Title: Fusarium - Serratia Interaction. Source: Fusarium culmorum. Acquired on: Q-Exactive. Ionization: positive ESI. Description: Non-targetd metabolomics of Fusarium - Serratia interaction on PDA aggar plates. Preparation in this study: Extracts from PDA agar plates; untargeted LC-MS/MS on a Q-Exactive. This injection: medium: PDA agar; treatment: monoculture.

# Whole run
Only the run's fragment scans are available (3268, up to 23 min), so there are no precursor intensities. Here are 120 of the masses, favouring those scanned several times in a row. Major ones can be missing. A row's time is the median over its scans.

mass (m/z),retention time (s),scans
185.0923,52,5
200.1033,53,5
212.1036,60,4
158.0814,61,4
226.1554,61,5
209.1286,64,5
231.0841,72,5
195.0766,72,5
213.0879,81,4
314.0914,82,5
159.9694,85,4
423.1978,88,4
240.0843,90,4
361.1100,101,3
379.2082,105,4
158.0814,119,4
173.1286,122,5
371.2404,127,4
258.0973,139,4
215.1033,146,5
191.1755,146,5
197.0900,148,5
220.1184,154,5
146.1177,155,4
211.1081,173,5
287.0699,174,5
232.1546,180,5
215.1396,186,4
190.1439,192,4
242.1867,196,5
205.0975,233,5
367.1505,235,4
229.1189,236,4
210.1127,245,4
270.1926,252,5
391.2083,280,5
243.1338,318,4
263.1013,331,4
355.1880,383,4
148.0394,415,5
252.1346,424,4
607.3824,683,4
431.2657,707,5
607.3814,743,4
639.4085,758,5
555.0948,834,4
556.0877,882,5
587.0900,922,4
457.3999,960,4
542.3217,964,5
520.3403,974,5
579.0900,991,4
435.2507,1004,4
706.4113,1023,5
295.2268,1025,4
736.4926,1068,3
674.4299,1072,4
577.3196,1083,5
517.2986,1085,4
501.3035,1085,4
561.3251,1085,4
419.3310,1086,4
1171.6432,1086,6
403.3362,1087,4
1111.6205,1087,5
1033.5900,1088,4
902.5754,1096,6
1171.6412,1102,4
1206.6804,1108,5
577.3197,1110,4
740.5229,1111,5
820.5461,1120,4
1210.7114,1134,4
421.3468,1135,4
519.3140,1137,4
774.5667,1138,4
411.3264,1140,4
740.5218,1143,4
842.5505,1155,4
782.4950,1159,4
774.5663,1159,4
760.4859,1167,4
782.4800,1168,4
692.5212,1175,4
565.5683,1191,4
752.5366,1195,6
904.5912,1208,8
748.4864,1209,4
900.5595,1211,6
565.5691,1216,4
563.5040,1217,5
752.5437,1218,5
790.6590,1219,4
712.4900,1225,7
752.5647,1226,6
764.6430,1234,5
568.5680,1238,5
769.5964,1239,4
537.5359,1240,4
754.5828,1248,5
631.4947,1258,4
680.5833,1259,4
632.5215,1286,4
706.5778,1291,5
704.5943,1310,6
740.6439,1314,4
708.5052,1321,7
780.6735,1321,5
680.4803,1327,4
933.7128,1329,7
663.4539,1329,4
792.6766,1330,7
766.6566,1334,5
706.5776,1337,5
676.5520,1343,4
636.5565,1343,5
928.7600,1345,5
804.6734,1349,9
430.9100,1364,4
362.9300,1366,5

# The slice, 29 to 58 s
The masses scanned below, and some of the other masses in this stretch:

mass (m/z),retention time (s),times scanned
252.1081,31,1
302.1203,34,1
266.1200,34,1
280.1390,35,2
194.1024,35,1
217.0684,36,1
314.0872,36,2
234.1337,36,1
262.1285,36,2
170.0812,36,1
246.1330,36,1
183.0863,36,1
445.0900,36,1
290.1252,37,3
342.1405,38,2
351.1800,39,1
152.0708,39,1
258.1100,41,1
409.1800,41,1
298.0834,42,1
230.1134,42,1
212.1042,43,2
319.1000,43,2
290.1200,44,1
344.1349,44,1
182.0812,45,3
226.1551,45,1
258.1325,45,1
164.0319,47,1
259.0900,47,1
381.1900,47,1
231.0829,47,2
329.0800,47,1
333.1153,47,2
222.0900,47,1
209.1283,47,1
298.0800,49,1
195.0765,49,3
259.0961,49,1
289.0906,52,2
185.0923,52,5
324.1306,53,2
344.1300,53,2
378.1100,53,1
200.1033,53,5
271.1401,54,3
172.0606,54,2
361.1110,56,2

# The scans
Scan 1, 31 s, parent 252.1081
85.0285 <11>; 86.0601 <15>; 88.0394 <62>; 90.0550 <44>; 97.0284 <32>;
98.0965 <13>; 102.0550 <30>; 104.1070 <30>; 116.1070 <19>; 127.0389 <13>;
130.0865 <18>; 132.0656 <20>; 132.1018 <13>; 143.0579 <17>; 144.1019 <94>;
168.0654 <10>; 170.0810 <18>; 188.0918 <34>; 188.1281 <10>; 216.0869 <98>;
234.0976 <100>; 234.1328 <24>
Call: Likely formula C9H17NO7 ([M+H]+, ion C9H18NO7+).
Assigned peaks:
  m/z 85.0285 C4H5O2+ (C5H13NO5 lost)
  m/z 86.0601 C4H8NO+ (C5H10O6 lost)
  m/z 88.0394 C3H6NO2+ (C6H12O5 lost)
  m/z 90.0550 C3H8NO2+ (C6H10O5 lost)
  m/z 97.0284 C5H5O2+
  m/z 98.0965 C6H12N+ (C3H6O7 lost)
  m/z 102.0550 C4H8NO2+ (C5H10O5 lost)
  m/z 104.1070 C5H14NO+ (C4H4O6 lost)
  m/z 116.1070 C6H14NO+ (C3H4O6 lost)
  m/z 127.0389 C6H7O3+
  m/z 130.0865 C6H12NO2+ (C3H6O5 lost)
  m/z 132.0656 C5H10NO3+ (C4H8O4 lost)
  m/z 132.1018 C6H14NO2+ (C3H4O5 lost)
  m/z 144.1019 C7H14NO2+ (C2H4O5 lost)
  m/z 168.0654 C8H10NO3+
  m/z 170.0810 C8H12NO3+
  m/z 188.0918 C8H14NO4+ (CH2O2 + H2O lost)
  m/z 216.0869 C9H14NO5+ (2 H2O lost)
  m/z 234.0976 C9H16NO6+ (H2O lost)
Chance of each structure for C9H17NO7 [M+H]+:
  CC(NC(C=O)C(O)C(O)C(O)CO)C(=O)O: 0.32
  CC(OC(C(N)C=O)C(O)C(O)CO)C(=O)O: 0.05
  N-(1-deoxy-fructopyranos-1-yl)-alanine betaine, CC(NCC1(O)OCC(O)C(O)C1O)C(=O)O: 0.04
  N-(1-Deoxy-1-fructosyl)alanine, CC(NCC1(O)OC(CO)C(O)C1O)C(=O)O: 0.03
  something else: 0.56

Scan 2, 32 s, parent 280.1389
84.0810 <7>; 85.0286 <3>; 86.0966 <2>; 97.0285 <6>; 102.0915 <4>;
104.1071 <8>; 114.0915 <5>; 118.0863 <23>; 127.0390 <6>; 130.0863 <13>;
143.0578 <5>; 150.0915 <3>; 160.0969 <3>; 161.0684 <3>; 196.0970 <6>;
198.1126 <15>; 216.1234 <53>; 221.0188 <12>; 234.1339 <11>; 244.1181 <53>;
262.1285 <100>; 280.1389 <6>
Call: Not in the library, but it fragments like a known compound (CC(C)CC(NC(C=O)C(O)C(O)C(O)CO)C(=O)O) offset by -14.0157 = -CH2. 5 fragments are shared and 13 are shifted. So [M+H]+ of C11H21NO7. Treat the relationship as a lead only.
Assigned peaks:
  m/z 85.0286 C4H5O2+ (C7H17NO5 lost)
  m/z 86.0966 C5H12N+ (C6H10O7 lost)
  m/z 97.0285 C5H5O2+
  m/z 114.0915 C6H12NO+ (C5H10O6 lost)
  m/z 118.0863 C5H12NO2+ (C6H10O5 lost)
  m/z 127.0390 C6H7O3+
  m/z 150.0915 C9H12NO+
  m/z 160.0969 C7H14NO3+ (C4H8O4 lost)
  m/z 196.0970 C10H14NO3+
  m/z 198.1126 C10H16NO3+
  m/z 216.1234 C10H18NO4+ (CH2O2 + H2O lost)
  m/z 234.1339 C10H20NO5+ (CH2O2 lost)
  m/z 244.1181 C11H18NO5+ (2 H2O lost)
  m/z 262.1285 C11H20NO6+ (H2O lost)
  m/z 280.1389 precursor

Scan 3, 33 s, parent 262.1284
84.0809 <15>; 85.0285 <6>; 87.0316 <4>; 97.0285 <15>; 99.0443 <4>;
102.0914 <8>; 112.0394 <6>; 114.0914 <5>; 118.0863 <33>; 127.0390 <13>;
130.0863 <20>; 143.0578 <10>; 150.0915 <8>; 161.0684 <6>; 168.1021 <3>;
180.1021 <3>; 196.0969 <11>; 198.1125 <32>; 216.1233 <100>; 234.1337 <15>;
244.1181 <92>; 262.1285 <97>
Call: Ion formula C11H20NO6+; adduct and structure open. Class: Carboxylic acids and derivatives.
Assigned peaks:
  m/z 84.0809 C5H10N+ (C6H10O6 lost)
  m/z 85.0285 C4H5O2+ (C7H15NO4 lost)
  m/z 97.0285 C5H5O2+ (C6H15NO4 lost)
  m/z 102.0914 C5H12NO+ (C6H8O5 lost)
  m/z 112.0394 C5H6NO2+ (C6H14O4 lost)
  m/z 114.0914 C6H12NO+ (C5H8O5 lost)
  m/z 118.0863 C5H12NO2+ (C6H8O4 lost)
  m/z 127.0390 C6H7O3+ (C5H13NO3 lost)
  m/z 130.0863 C6H12NO2+ (C5H8O4 lost)
  m/z 150.0915 C9H12NO+
  m/z 196.0969 C10H14NO3+
  m/z 198.1125 C10H16NO3+ (CH2O2 + H2O lost)
  m/z 216.1233 C10H18NO4+ (CH2O2 lost)
  m/z 234.1337 C10H20NO5+ (CO lost)
  m/z 244.1181 C11H18NO5+ (H2O lost)
  m/z 262.1285 precursor

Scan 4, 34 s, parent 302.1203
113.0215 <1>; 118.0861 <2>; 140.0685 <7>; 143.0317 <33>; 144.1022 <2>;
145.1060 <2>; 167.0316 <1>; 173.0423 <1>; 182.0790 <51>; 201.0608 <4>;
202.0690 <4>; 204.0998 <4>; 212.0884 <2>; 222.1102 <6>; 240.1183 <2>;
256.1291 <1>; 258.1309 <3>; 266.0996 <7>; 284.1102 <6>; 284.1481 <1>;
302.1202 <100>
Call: Comes out with scan 2, and the two masses fit one molecule, C11H21NO7, as [M+H]+ there and [M+Na]+ here. The ion is then C11H21NNaO7+.
Assigned peaks:
  m/z 140.0685 C5H11NNaO2+ (C6H10O5 lost)
  m/z 143.0317 C4H8NaO4+ (C7H13NO3 lost)
  m/z 144.1022 C7H14NO2+ (C4H7NaO5 lost)
  m/z 182.0790 C7H13NNaO3+ (C4H8O4 lost)
  m/z 202.0690 C6H13NNaO5+ (C5H8O2 lost)
  m/z 222.1102 C10H17NNaO3+ (CH4O4 lost)
  m/z 258.1309 C10H21NNaO5+ (CO2 lost)
  m/z 284.1102 C11H19NNaO6+ (H2O lost)
  m/z 302.1202 precursor
Chance of each structure for C11H21NO7 [M+Na]+:
  CC(C)C(NC(C=O)C(O)C(O)C(O)CO)C(=O)O: 0.13
  N-(1-deoxy-fructopyranos-1-yl)-valine betaine, CC(C)C(NCC1(O)OCC(O)C(O)C1O)C(=O)O: 0.05
  something else: 0.82

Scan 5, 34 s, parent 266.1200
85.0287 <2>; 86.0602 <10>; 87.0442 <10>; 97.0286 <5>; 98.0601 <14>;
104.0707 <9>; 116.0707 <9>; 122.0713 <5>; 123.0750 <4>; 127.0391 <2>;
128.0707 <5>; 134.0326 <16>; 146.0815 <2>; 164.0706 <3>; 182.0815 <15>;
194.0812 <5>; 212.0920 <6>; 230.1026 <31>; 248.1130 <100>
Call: Small ions: 116.0707 C5H10NO2+, 104.0707 C4H10NO2+, 98.0601 C5H8NO+, 97.0286 C5H5O2+, 87.0442 C4H7O2+, 86.0602 C4H8NO+.

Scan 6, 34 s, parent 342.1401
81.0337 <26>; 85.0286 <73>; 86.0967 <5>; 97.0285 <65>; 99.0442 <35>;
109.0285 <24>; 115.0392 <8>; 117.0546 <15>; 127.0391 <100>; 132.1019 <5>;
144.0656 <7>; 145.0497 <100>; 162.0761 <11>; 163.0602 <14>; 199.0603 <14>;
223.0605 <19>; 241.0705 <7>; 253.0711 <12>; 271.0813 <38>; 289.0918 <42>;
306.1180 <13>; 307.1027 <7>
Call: Likely formula C12H20O10 ([M+NH4]+, ion C12H24NO10+).
Assigned peaks:
  m/z 81.0337 C5H5O+
  m/z 85.0286 C4H5O2+
  m/z 97.0285 C5H5O2+
  m/z 99.0442 C5H7O2+
  m/z 109.0285 C6H5O2+
  m/z 115.0392 C5H7O3+
  m/z 117.0546 C5H9O3+
  m/z 127.0391 C6H7O3+
  m/z 145.0497 C6H9O4+ (C6H15NO6 lost)
  m/z 162.0761 C6H12NO4+ (C6H12O6 lost)
  m/z 163.0602 C6H11O5+ (C6H13NO5 lost)
  m/z 199.0603 C9H11O5+
  m/z 223.0605 C11H11O5+
  m/z 241.0705 C11H13O6+
  m/z 253.0711 C12H13O6+
  m/z 271.0813 C12H15O7+
  m/z 289.0918 C12H17O8+ (2 H2O + NH3 lost)
  m/z 306.1180 C12H20NO8+ (2 H2O lost)
  m/z 307.1027 C12H19O9+ (H2O + NH3 lost)

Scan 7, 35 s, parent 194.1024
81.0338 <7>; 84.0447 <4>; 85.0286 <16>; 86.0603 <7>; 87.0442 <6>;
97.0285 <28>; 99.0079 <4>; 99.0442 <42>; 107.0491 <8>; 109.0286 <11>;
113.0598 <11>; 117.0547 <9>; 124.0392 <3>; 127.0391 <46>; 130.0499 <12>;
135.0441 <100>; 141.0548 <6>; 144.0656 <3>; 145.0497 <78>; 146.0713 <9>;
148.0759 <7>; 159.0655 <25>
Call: Likely formula C7H12O5 ([M+NH4]+, ion C7H16NO5+).
Assigned peaks:
  m/z 81.0338 C5H5O+
  m/z 85.0286 C4H5O2+
  m/z 87.0442 C4H7O2+ (C3H9NO3 lost)
  m/z 97.0285 C5H5O2+
  m/z 99.0442 C5H7O2+
  m/z 109.0286 C6H5O2+
  m/z 113.0598 C6H9O2+
  m/z 117.0547 C5H9O3+ (C2H7NO2 lost)
  m/z 127.0391 C6H7O3+
  m/z 141.0548 C7H9O3+ (2 H2O + NH3 lost)
  m/z 145.0497 C6H9O4+
  m/z 159.0655 C7H11O4+ (H2O + NH3 lost)

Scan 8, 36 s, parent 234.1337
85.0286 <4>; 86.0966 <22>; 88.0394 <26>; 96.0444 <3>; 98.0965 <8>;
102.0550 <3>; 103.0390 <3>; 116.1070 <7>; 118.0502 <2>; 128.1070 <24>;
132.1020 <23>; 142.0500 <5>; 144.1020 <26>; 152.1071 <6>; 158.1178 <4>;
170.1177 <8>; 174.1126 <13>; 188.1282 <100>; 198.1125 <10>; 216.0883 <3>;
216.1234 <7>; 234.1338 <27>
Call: Likely formula C10H19NO5 ([M+H]+, ion C10H20NO5+).
Assigned peaks:
  m/z 86.0966 C5H12N+ (C5H8O5 lost)
  m/z 88.0394 C3H6NO2+ (C7H14O3 lost)
  m/z 98.0965 C6H12N+ (C4H8O5 lost)
  m/z 116.1070 C6H14NO+ (C4H6O4 lost)
  m/z 128.1070 C7H14NO+ (C3H6O4 lost)
  m/z 132.1020 C6H14NO2+ (C4H6O3 lost)
  m/z 144.1020 C7H14NO2+ (C3H6O3 lost)
  m/z 152.1071 C9H14NO+
  m/z 170.1177 C9H16NO2+ (CH2O2 + H2O lost)
  m/z 174.1126 C8H16NO3+ (C2H4O2 lost)
  m/z 188.1282 C9H18NO3+ (CH2O2 lost)
  m/z 198.1125 C10H16NO3+ (2 H2O lost)
  m/z 216.1234 C10H18NO4+ (H2O lost)
  m/z 234.1338 precursor
Chance of each structure for C10H19NO5 [M+H]+:
  CC(C)CC(NCC(O)CC(=O)O)C(=O)O (in silico): 0.16
  CC(C)CC(NCCC(O)C(=O)O)C(=O)O: 0.11
  something else: 0.73

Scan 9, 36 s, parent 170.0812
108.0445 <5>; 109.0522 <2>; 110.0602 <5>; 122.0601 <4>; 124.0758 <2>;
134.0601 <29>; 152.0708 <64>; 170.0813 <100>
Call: Likely pyridoxine, Cc1ncc(CO)c(CO)c1O (C8H11NO3, [M+H]+). Class: Pyridines and derivatives.
Assigned peaks:
  m/z 108.0445 C6H6NO+ (C2H6O2 lost)
  m/z 110.0602 C6H8NO+ (C2H4O2 lost)
  m/z 122.0601 C7H8NO+ (CH4O2 lost)
  m/z 134.0601 C8H8NO+ (2 H2O lost)
  m/z 152.0708 C8H10NO2+ (H2O lost)
  m/z 170.0813 precursor
Chance of each structure for C8H11NO3 [M+H]+:
  pyridoxine, Cc1ncc(CO)c(CO)c1O: 0.79
  something else: 0.21

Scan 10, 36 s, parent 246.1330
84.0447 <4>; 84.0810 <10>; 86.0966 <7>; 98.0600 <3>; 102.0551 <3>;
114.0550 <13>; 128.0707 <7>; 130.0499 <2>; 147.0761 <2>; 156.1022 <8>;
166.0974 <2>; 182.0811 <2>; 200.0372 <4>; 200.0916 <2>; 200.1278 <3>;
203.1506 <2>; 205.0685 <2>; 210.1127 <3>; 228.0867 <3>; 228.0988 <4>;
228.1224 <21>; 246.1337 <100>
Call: Tentative composition C11H20NO5+. Class: Carboxylic acids and derivatives.
Assigned peaks:
  m/z 84.0447 C4H6NO+ (C7H14O4 lost)
  m/z 84.0810 C5H10N+ (C6H10O5 lost)
  m/z 86.0966 C5H12N+ (C6H8O5 lost)
  m/z 98.0600 C5H8NO+ (C6H12O4 lost)
  m/z 102.0551 C4H8NO2+ (C7H12O3 lost)
  m/z 114.0550 C5H8NO2+ (C6H12O3 lost)
  m/z 128.0707 C6H10NO2+ (C5H10O3 lost)
  m/z 130.0499 C5H8NO3+ (C6H12O2 lost)
  m/z 156.1022 C8H14NO2+ (C3H6O3 lost)
  m/z 182.0811 C9H12NO3+
  m/z 200.0916 C9H14NO4+ (C2H6O lost)
  m/z 200.1278 C10H18NO3+ (CH2O2 lost)
  m/z 210.1127 C11H16NO3+ (2 H2O lost)
  m/z 228.0988 C11H16O5+•
  m/z 228.1224 C11H18NO4+ (H2O lost)
  m/z 246.1337 precursor

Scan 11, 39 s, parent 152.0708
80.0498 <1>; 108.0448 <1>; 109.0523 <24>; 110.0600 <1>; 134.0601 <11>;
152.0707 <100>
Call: Comes out with scan 9, and together they fit one molecule, C8H11NO3, as [M+H]+ there and [M+H-H2O]+ here. So this ion is probably C8H10NO2+.
Assigned peaks:
  m/z 108.0448 C6H6NO+ (C2H4O lost)
  m/z 109.0523 C6H7NO+•
  m/z 110.0600 C6H8NO+ (C2H2O lost)
  m/z 134.0601 C8H8NO+ (H2O lost)
  m/z 152.0707 precursor

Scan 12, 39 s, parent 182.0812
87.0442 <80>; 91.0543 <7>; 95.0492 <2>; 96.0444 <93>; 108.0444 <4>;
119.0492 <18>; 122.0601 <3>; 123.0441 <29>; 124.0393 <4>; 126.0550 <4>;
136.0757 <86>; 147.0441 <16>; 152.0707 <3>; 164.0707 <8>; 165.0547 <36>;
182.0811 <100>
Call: Ion formula C9H12NO3+; adduct and structure open.
Assigned peaks:
  m/z 87.0442 C4H7O2+ (C5H5NO lost)
  m/z 91.0543 C7H7+ (C2H5NO3 lost)
  m/z 96.0444 C5H6NO+ (C4H6O2 lost)
  m/z 119.0492 C8H7O+ (CH5NO2 lost)
  m/z 123.0441 C7H7O2+ (C2H5NO lost)
  m/z 126.0550 C6H8NO2+ (C3H4O lost)
  m/z 136.0757 C8H10NO+ (CH2O2 lost)
  m/z 147.0441 C9H7O2+ (H2O + NH3 lost)
  m/z 164.0707 C9H10NO2+ (H2O lost)
  m/z 165.0547 C9H9O3+ (NH3 lost)
  m/z 182.0811 precursor

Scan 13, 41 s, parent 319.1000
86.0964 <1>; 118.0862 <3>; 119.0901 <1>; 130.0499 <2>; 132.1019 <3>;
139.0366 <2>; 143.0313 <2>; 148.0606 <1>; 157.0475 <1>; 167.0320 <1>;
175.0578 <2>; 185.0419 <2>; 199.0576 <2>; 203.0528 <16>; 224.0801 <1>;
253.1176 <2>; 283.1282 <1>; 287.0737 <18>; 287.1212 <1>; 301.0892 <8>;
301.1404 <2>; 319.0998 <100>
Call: Likely formula C11H20O9 ([M+Na]+, ion C11H20NaO9+).
Assigned peaks:
  m/z 139.0366 C5H8NaO3+ (C6H12O6 lost)
  m/z 143.0313 C4H8NaO4+ (C7H12O5 lost)
  m/z 175.0578 C5H12NaO5+ (C6H8O4 lost)
  m/z 185.0419 C6H10NaO5+ (C5H10O4 lost)
  m/z 199.0576 C7H12NaO5+ (C4H8O4 lost)
  m/z 203.0528 C6H12NaO6+ (C5H8O3 lost)
  m/z 287.0737 C10H16NaO8+ (CH4O lost)
  m/z 301.0892 C11H18NaO8+ (H2O lost)
  m/z 319.0998 precursor

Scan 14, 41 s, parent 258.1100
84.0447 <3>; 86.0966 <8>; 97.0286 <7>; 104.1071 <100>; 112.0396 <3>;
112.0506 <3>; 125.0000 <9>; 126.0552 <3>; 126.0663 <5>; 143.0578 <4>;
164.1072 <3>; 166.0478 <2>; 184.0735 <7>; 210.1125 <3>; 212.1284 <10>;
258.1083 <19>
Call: Ion formula C8H21NO6P+; adduct and structure open. Class: Glycerophospholipids.
Assigned peaks:
  m/z 86.0966 C5H12N+ (C3H9O6P lost)
  m/z 97.0286 C5H5O2+
  m/z 104.1071 C5H14NO+ (C3H7O5P lost)
  m/z 125.0000 C2H6O4P+ (C6H15NO2 lost)
  m/z 184.0735 C5H15NO4P+ (C3H6O2 lost)
  m/z 258.1083 precursor

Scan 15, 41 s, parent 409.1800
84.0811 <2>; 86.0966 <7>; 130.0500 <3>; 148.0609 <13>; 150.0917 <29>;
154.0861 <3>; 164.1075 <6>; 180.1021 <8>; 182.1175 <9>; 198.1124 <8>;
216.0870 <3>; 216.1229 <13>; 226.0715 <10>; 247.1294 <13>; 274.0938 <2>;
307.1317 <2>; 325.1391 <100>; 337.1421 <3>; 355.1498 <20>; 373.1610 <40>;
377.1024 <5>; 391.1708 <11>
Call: Likely formula C16H28N2O10 ([M+H]+, ion C16H29N2O10+). Class: Carboxylic acids and derivatives.
Assigned peaks:
  m/z 86.0966 C5H12N+
  m/z 148.0609 C5H10NO4+
  m/z 150.0917 C9H12NO+
  m/z 164.1075 C10H14NO+
  m/z 180.1021 C10H14NO2+
  m/z 182.1175 C10H16NO2+
  m/z 198.1124 C10H16NO3+
  m/z 216.1229 C10H18NO4+ (C6H11NO6 lost)
  m/z 247.1294 C10H19N2O5+ (C6H10O5 lost)
  m/z 325.1391 C15H21N2O6+
  m/z 355.1498 C16H23N2O7+ (3 H2O lost)
  m/z 373.1610 C16H25N2O8+ (2 H2O lost)
  m/z 391.1708 C16H27N2O9+ (H2O lost)
Chance of each structure for C16H28N2O10 [M+H]+:
  N-(1-deoxyfructos-1-yl)-valyl-glutamate, CC(C)C(NCC1(O)OCC(O)C(O)C1O)C(=O)NC(CCC(=O)O)C(=O)O: 0.11
  N-(1-deoxyfructos-1-yl)-isoleucyl-aspartate, CCC(C)C(NCC1(O)OCC(O)C(O)C1O)C(=O)NC(CC(=O)O)C(=O)O: 0.03
  CC(C)C(NCC(=O)C(O)C(O)C(O)CO)C(=O)NC(CCC(=O)O)C(=O)O (in silico): 0.03
  something else: 0.83

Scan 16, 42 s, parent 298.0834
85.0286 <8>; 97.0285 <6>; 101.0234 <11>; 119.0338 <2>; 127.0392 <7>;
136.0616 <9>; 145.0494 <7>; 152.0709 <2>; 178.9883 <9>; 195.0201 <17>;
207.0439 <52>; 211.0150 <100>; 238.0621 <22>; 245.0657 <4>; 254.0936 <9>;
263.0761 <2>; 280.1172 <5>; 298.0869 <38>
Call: Losses from the precursor: C2H4O2 to 238.0621. Small ions: 127.0392 C6H7O3+, 101.0234 C4H5O3+, 97.0285 C5H5O2+, 85.0286 C4H5O2+.

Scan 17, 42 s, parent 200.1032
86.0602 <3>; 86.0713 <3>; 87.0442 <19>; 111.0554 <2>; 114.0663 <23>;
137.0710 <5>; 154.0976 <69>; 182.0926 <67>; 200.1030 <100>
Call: Likely formula C8H13N3O3 ([M+H]+, ion C8H14N3O3+).
Assigned peaks:
  m/z 86.0602 C4H8NO+ (C4H6N2O2 lost)
  m/z 86.0713 C3H8N3+ (C5H6O3 lost)
  m/z 87.0442 C4H7O2+ (C4H7N3O lost)
  m/z 114.0663 C4H8N3O+ (C4H6O2 lost)
  m/z 137.0710 C7H9N2O+ (CH5NO2 lost)
  m/z 154.0976 C7H12N3O+ (CH2O2 lost)
  m/z 182.0926 C8H12N3O2+ (H2O lost)
  m/z 200.1030 precursor
Chance of each structure for C8H13N3O3 [M+H]+:
  4-(2-imino-3-methyl-5-oxoimidazolidin-1-yl)butanoic acid, CN1CC(=O)N(CCCC(=O)O)C1=N: 0.20
  CN1CC(=O)NC1=NCCCC(=O)O (in silico): 0.03
  something else: 0.77

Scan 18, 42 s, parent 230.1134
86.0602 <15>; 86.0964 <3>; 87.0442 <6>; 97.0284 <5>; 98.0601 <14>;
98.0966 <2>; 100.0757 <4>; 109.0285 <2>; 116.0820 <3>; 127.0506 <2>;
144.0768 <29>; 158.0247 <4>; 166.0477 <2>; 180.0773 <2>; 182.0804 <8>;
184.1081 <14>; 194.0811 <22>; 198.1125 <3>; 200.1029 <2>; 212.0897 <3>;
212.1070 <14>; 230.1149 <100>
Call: Tentative composition C9H16N3O4+. Class: Carboxylic acids and derivatives.
Assigned peaks:
  m/z 86.0602 C4H8NO+ (C5H8N2O3 lost)
  m/z 86.0964 C5H12N+ (C4H4N2O4 lost)
  m/z 87.0442 C4H7O2+ (C5H9N3O2 lost)
  m/z 97.0284 C5H5O2+ (C4H11N3O2 lost)
  m/z 98.0601 C5H8NO+ (C4H8N2O3 lost)
  m/z 98.0966 C6H12N+ (C3H4N2O4 lost)
  m/z 100.0757 C5H10NO+ (C4H6N2O3 lost)
  m/z 109.0285 C6H5O2+ (C3H11N3O2 lost)
  m/z 116.0820 C4H10N3O+ (C5H6O3 lost)
  m/z 127.0506 C5H7N2O2+ (C4H9NO2 lost)
  m/z 144.0768 C5H10N3O2+ (C4H6O2 lost)
  m/z 180.0773 C8H10N3O2+
  m/z 184.1081 C8H14N3O2+ (CH2O2 lost)
  m/z 200.1029 C8H14N3O3+ (CH2O lost)
  m/z 230.1149 precursor

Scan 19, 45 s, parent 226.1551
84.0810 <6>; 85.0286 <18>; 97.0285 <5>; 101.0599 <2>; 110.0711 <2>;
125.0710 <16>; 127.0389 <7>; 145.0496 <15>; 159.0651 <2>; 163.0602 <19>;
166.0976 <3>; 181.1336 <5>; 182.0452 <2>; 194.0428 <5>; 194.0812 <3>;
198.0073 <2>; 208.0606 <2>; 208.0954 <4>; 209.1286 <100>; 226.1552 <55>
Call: Tentative composition C11H20N3O2+.
Assigned peaks:
  m/z 84.0810 C5H10N+ (C6H10N2O2 lost)
  m/z 85.0286 C4H5O2+ (C7H15N3 lost)
  m/z 97.0285 C5H5O2+ (C6H15N3 lost)
  m/z 125.0710 C6H9N2O+ (C5H11NO lost)
  m/z 181.1336 C10H17N2O+ (CH3NO lost)
  m/z 209.1286 C11H17N2O2+ (NH3 lost)
  m/z 226.1552 precursor
Chance of each structure for C11H19N3O2 [M+H]+:
  NCCCCC1NC(=O)C2CCCN2C1=O: 0.24
  something else: 0.76

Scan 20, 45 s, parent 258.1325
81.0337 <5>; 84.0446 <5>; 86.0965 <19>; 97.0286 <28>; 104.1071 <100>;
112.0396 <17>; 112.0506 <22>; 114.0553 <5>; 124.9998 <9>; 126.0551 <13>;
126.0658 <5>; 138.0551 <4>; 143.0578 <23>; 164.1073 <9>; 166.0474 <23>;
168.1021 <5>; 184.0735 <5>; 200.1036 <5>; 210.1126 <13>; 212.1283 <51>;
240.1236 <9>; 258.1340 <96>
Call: Tentative composition C12H20NO5+. A better scan would help confirm this.
Assigned peaks:
  m/z 81.0337 C5H5O+ (C7H15NO4 lost)
  m/z 84.0446 C4H6NO+ (C8H14O4 lost)
  m/z 86.0965 C5H12N+ (C7H8O5 lost)
  m/z 97.0286 C5H5O2+ (C7H15NO3 lost)
  m/z 104.1071 C5H14NO+ (C7H6O4 lost)
  m/z 112.0396 C5H6NO2+ (C7H14O3 lost)
  m/z 126.0551 C6H8NO2+ (C6H12O3 lost)
  m/z 164.1073 C10H14NO+ (C2H6O4 lost)
  m/z 168.1021 C9H14NO2+ (C3H6O3 lost)
  m/z 210.1126 C11H16NO3+ (CH4O2 lost)
  m/z 212.1283 C11H18NO3+ (CH2O2 lost)
  m/z 240.1236 C12H18NO4+ (H2O lost)
  m/z 258.1340 precursor

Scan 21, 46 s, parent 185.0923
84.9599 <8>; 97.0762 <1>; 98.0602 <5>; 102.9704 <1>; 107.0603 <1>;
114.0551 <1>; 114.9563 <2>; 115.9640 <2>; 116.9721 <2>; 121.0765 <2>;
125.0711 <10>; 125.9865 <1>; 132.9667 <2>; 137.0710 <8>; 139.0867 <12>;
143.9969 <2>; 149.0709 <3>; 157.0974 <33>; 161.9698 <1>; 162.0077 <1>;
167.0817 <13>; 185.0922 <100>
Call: Ion formula C8H13N2O3+; adduct and structure open.
Assigned peaks:
  m/z 98.0602 C5H8NO+ (C3H5NO2 lost)
  m/z 107.0603 C6H7N2+ (C2H6O3 lost)
  m/z 121.0765 C7H9N2+ (CH2O2 + H2O lost)
  m/z 125.0711 C6H9N2O+ (C2H4O2 lost)
  m/z 137.0710 C7H9N2O+ (CH4O2 lost)
  m/z 139.0867 C7H11N2O+ (CH2O2 lost)
  m/z 149.0709 C8H9N2O+ (2 H2O lost)
  m/z 157.0974 C7H13N2O2+ (CO lost)
  m/z 167.0817 C8H11N2O2+ (H2O lost)
  m/z 185.0922 precursor

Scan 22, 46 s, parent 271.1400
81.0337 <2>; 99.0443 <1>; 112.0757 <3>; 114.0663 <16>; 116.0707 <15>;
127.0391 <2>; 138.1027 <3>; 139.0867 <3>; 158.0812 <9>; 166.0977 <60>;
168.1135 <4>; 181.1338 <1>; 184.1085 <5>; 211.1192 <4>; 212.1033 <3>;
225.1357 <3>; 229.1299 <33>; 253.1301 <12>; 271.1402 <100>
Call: Likely formula C11H18N4O4 ([M+H]+, ion C11H19N4O4+). Class: Carboxylic acids and derivatives.
Assigned peaks:
  m/z 112.0757 C6H10NO+ (C5H9N3O3 lost)
  m/z 114.0663 C4H8N3O+ (C7H11NO3 lost)
  m/z 116.0707 C5H10NO2+ (C6H9N3O2 lost)
  m/z 138.1027 C7H12N3+ (C4H7NO4 lost)
  m/z 139.0867 C7H11N2O+ (C4H8N2O3 lost)
  m/z 158.0812 C7H12NO3+ (C4H7N3O lost)
  m/z 166.0977 C8H12N3O+ (C3H7NO3 lost)
  m/z 168.1135 C8H14N3O+ (C3H5NO3 lost)
  m/z 184.1085 C8H14N3O2+ (C3H5NO2 lost)
  m/z 211.1192 C9H15N4O2+ (C2H4O2 lost)
  m/z 212.1033 C9H14N3O3+ (C2H5NO lost)
  m/z 225.1357 C10H17N4O2+ (CH2O2 lost)
  m/z 229.1299 C9H17N4O3+ (C2H2O lost)
  m/z 253.1301 C11H17N4O3+ (H2O lost)
  m/z 271.1402 precursor
Chance of each structure for C11H18N4O4 [M+H]+:
  CC(=O)NC(CCCN=C1NC(=O)C(C)N1)C(=O)O (in silico): 0.20
  something else: 0.80

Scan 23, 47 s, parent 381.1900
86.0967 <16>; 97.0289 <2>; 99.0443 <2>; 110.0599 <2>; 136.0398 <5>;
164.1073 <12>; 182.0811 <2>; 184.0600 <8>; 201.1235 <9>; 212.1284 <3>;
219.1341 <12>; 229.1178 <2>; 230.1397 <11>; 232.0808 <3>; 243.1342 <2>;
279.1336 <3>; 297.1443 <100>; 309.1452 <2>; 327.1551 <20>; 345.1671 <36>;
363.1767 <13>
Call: Small ions: 164.1073 C10H14NO+, 86.0967 C5H12N+. Possible markers: 86.0967 (leucine or isoleucine immonium).

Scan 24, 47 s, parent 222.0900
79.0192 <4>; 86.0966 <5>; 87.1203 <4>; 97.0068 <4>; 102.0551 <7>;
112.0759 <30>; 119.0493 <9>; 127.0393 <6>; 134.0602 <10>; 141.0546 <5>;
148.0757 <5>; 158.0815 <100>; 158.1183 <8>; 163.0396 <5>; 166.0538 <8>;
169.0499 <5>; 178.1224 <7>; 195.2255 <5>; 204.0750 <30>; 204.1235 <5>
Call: Small ions: 158.1183 C8H16NO2+, 158.0815 C7H12NO3+, 112.0759 C6H10NO+, 102.0551 C4H8NO2+.

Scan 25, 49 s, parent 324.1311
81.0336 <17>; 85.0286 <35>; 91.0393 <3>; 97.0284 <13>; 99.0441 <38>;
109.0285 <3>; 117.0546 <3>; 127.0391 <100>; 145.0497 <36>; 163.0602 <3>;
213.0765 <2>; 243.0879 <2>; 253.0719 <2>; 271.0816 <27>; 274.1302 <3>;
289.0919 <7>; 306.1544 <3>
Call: Likely formula C12H18O9 ([M+NH4]+, ion C12H22NO9+).
Assigned peaks:
  m/z 81.0336 C5H5O+
  m/z 85.0286 C4H5O2+
  m/z 97.0284 C5H5O2+
  m/z 99.0441 C5H7O2+
  m/z 127.0391 C6H7O3+ (C6H15NO6 lost)
  m/z 145.0497 C6H9O4+ (C6H13NO5 lost)
  m/z 271.0816 C12H15O7+ (2 H2O + NH3 lost)
  m/z 289.0919 C12H17O8+ (H2O + NH3 lost)

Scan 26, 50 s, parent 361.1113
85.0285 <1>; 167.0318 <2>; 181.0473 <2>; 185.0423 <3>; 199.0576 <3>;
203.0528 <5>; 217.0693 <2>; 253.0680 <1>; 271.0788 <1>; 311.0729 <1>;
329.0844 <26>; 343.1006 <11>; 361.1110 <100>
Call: Likely formula C13H22O10 ([M+Na]+, ion C13H22NaO10+).
Assigned peaks:
  m/z 85.0285 C4H5O2+
  m/z 167.0318 C6H8NaO4+ (C7H14O6 lost)
  m/z 181.0473 C7H10NaO4+ (C6H12O6 lost)
  m/z 185.0423 C6H10NaO5+ (C7H12O5 lost)
  m/z 199.0576 C7H12NaO5+ (C6H10O5 lost)
  m/z 203.0528 C6H12NaO6+ (C7H10O4 lost)
  m/z 217.0693 C7H14NaO6+ (C6H8O4 lost)
  m/z 253.0680 C10H14NaO6+ (C3H8O4 lost)
  m/z 329.0844 C12H18NaO9+ (CH4O lost)
  m/z 343.1006 C13H20NaO9+ (H2O lost)
  m/z 361.1110 precursor

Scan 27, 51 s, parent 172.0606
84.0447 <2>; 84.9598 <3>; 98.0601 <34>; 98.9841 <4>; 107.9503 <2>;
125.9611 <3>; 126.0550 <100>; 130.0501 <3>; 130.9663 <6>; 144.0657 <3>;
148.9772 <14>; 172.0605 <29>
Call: Ion formula C7H10NO4+; adduct and structure open.
Assigned peaks:
  m/z 98.0601 C5H8NO+ (C2H2O3 lost)
  m/z 126.0550 C6H8NO2+ (CH2O2 lost)
  m/z 172.0605 precursor

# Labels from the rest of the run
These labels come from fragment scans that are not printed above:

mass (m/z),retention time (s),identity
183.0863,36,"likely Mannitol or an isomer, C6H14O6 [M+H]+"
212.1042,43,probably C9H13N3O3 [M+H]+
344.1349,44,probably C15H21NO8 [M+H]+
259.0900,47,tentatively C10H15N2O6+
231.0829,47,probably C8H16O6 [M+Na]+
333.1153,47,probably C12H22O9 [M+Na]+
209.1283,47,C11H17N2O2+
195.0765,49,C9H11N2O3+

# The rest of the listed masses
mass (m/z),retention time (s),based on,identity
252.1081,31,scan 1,probably C9H17NO7 [M+H]+
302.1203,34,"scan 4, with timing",probably [M+Na]+ of the molecule that gives 280.1390 (C11H21NO7)
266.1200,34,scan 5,unknown
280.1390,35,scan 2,probably C11H21NO7 [M+H]+
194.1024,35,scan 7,probably C7H12O5 [M+NH4]+
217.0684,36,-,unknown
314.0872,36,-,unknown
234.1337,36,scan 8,probably C10H19NO5 [M+H]+
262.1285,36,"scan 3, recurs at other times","C11H20NO6+ (perhaps background, or a peak's tail)"
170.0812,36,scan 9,"likely pyridoxine, C8H11NO3 [M+H]+"
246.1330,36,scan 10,tentatively C11H20NO5+
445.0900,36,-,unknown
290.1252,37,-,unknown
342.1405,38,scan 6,probably C12H20O10 [M+NH4]+
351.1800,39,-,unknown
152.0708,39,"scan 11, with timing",probably [M+H-H2O]+ of the molecule that gives 170.0812 (likely pyridoxine)
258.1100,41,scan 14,C8H21NO6P+
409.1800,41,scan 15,probably C16H28N2O10 [M+H]+
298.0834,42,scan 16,unknown
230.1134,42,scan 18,tentatively C9H16N3O4+
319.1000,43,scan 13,probably C11H20O9 [M+Na]+
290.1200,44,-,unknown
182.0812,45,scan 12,C9H12NO3+
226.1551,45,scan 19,tentatively C11H20N3O2+
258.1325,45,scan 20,tentatively C12H20NO5+
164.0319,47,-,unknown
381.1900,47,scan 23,unknown
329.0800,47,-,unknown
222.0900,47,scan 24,unknown
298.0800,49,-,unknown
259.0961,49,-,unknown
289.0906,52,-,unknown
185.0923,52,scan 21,C8H13N2O3+
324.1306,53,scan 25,probably C12H18O9 [M+NH4]+
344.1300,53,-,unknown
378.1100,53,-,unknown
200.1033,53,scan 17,probably C8H13N3O3 [M+H]+
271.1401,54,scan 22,probably C11H18N4O4 [M+H]+
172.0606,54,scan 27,C7H10NO4+
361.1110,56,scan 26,probably C13H22O10 [M+Na]+

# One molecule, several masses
- At 35 s, 2 masses probably come from one molecule, C11H21NO7: 280.1390 [M+H]+ and 302.1203 [M+Na]+.
- At 36 s, 2 masses probably come from one molecule, likely pyridoxine (C8H11NO3): 170.0812 [M+H]+ and 152.0708 [M+H-H2O]+.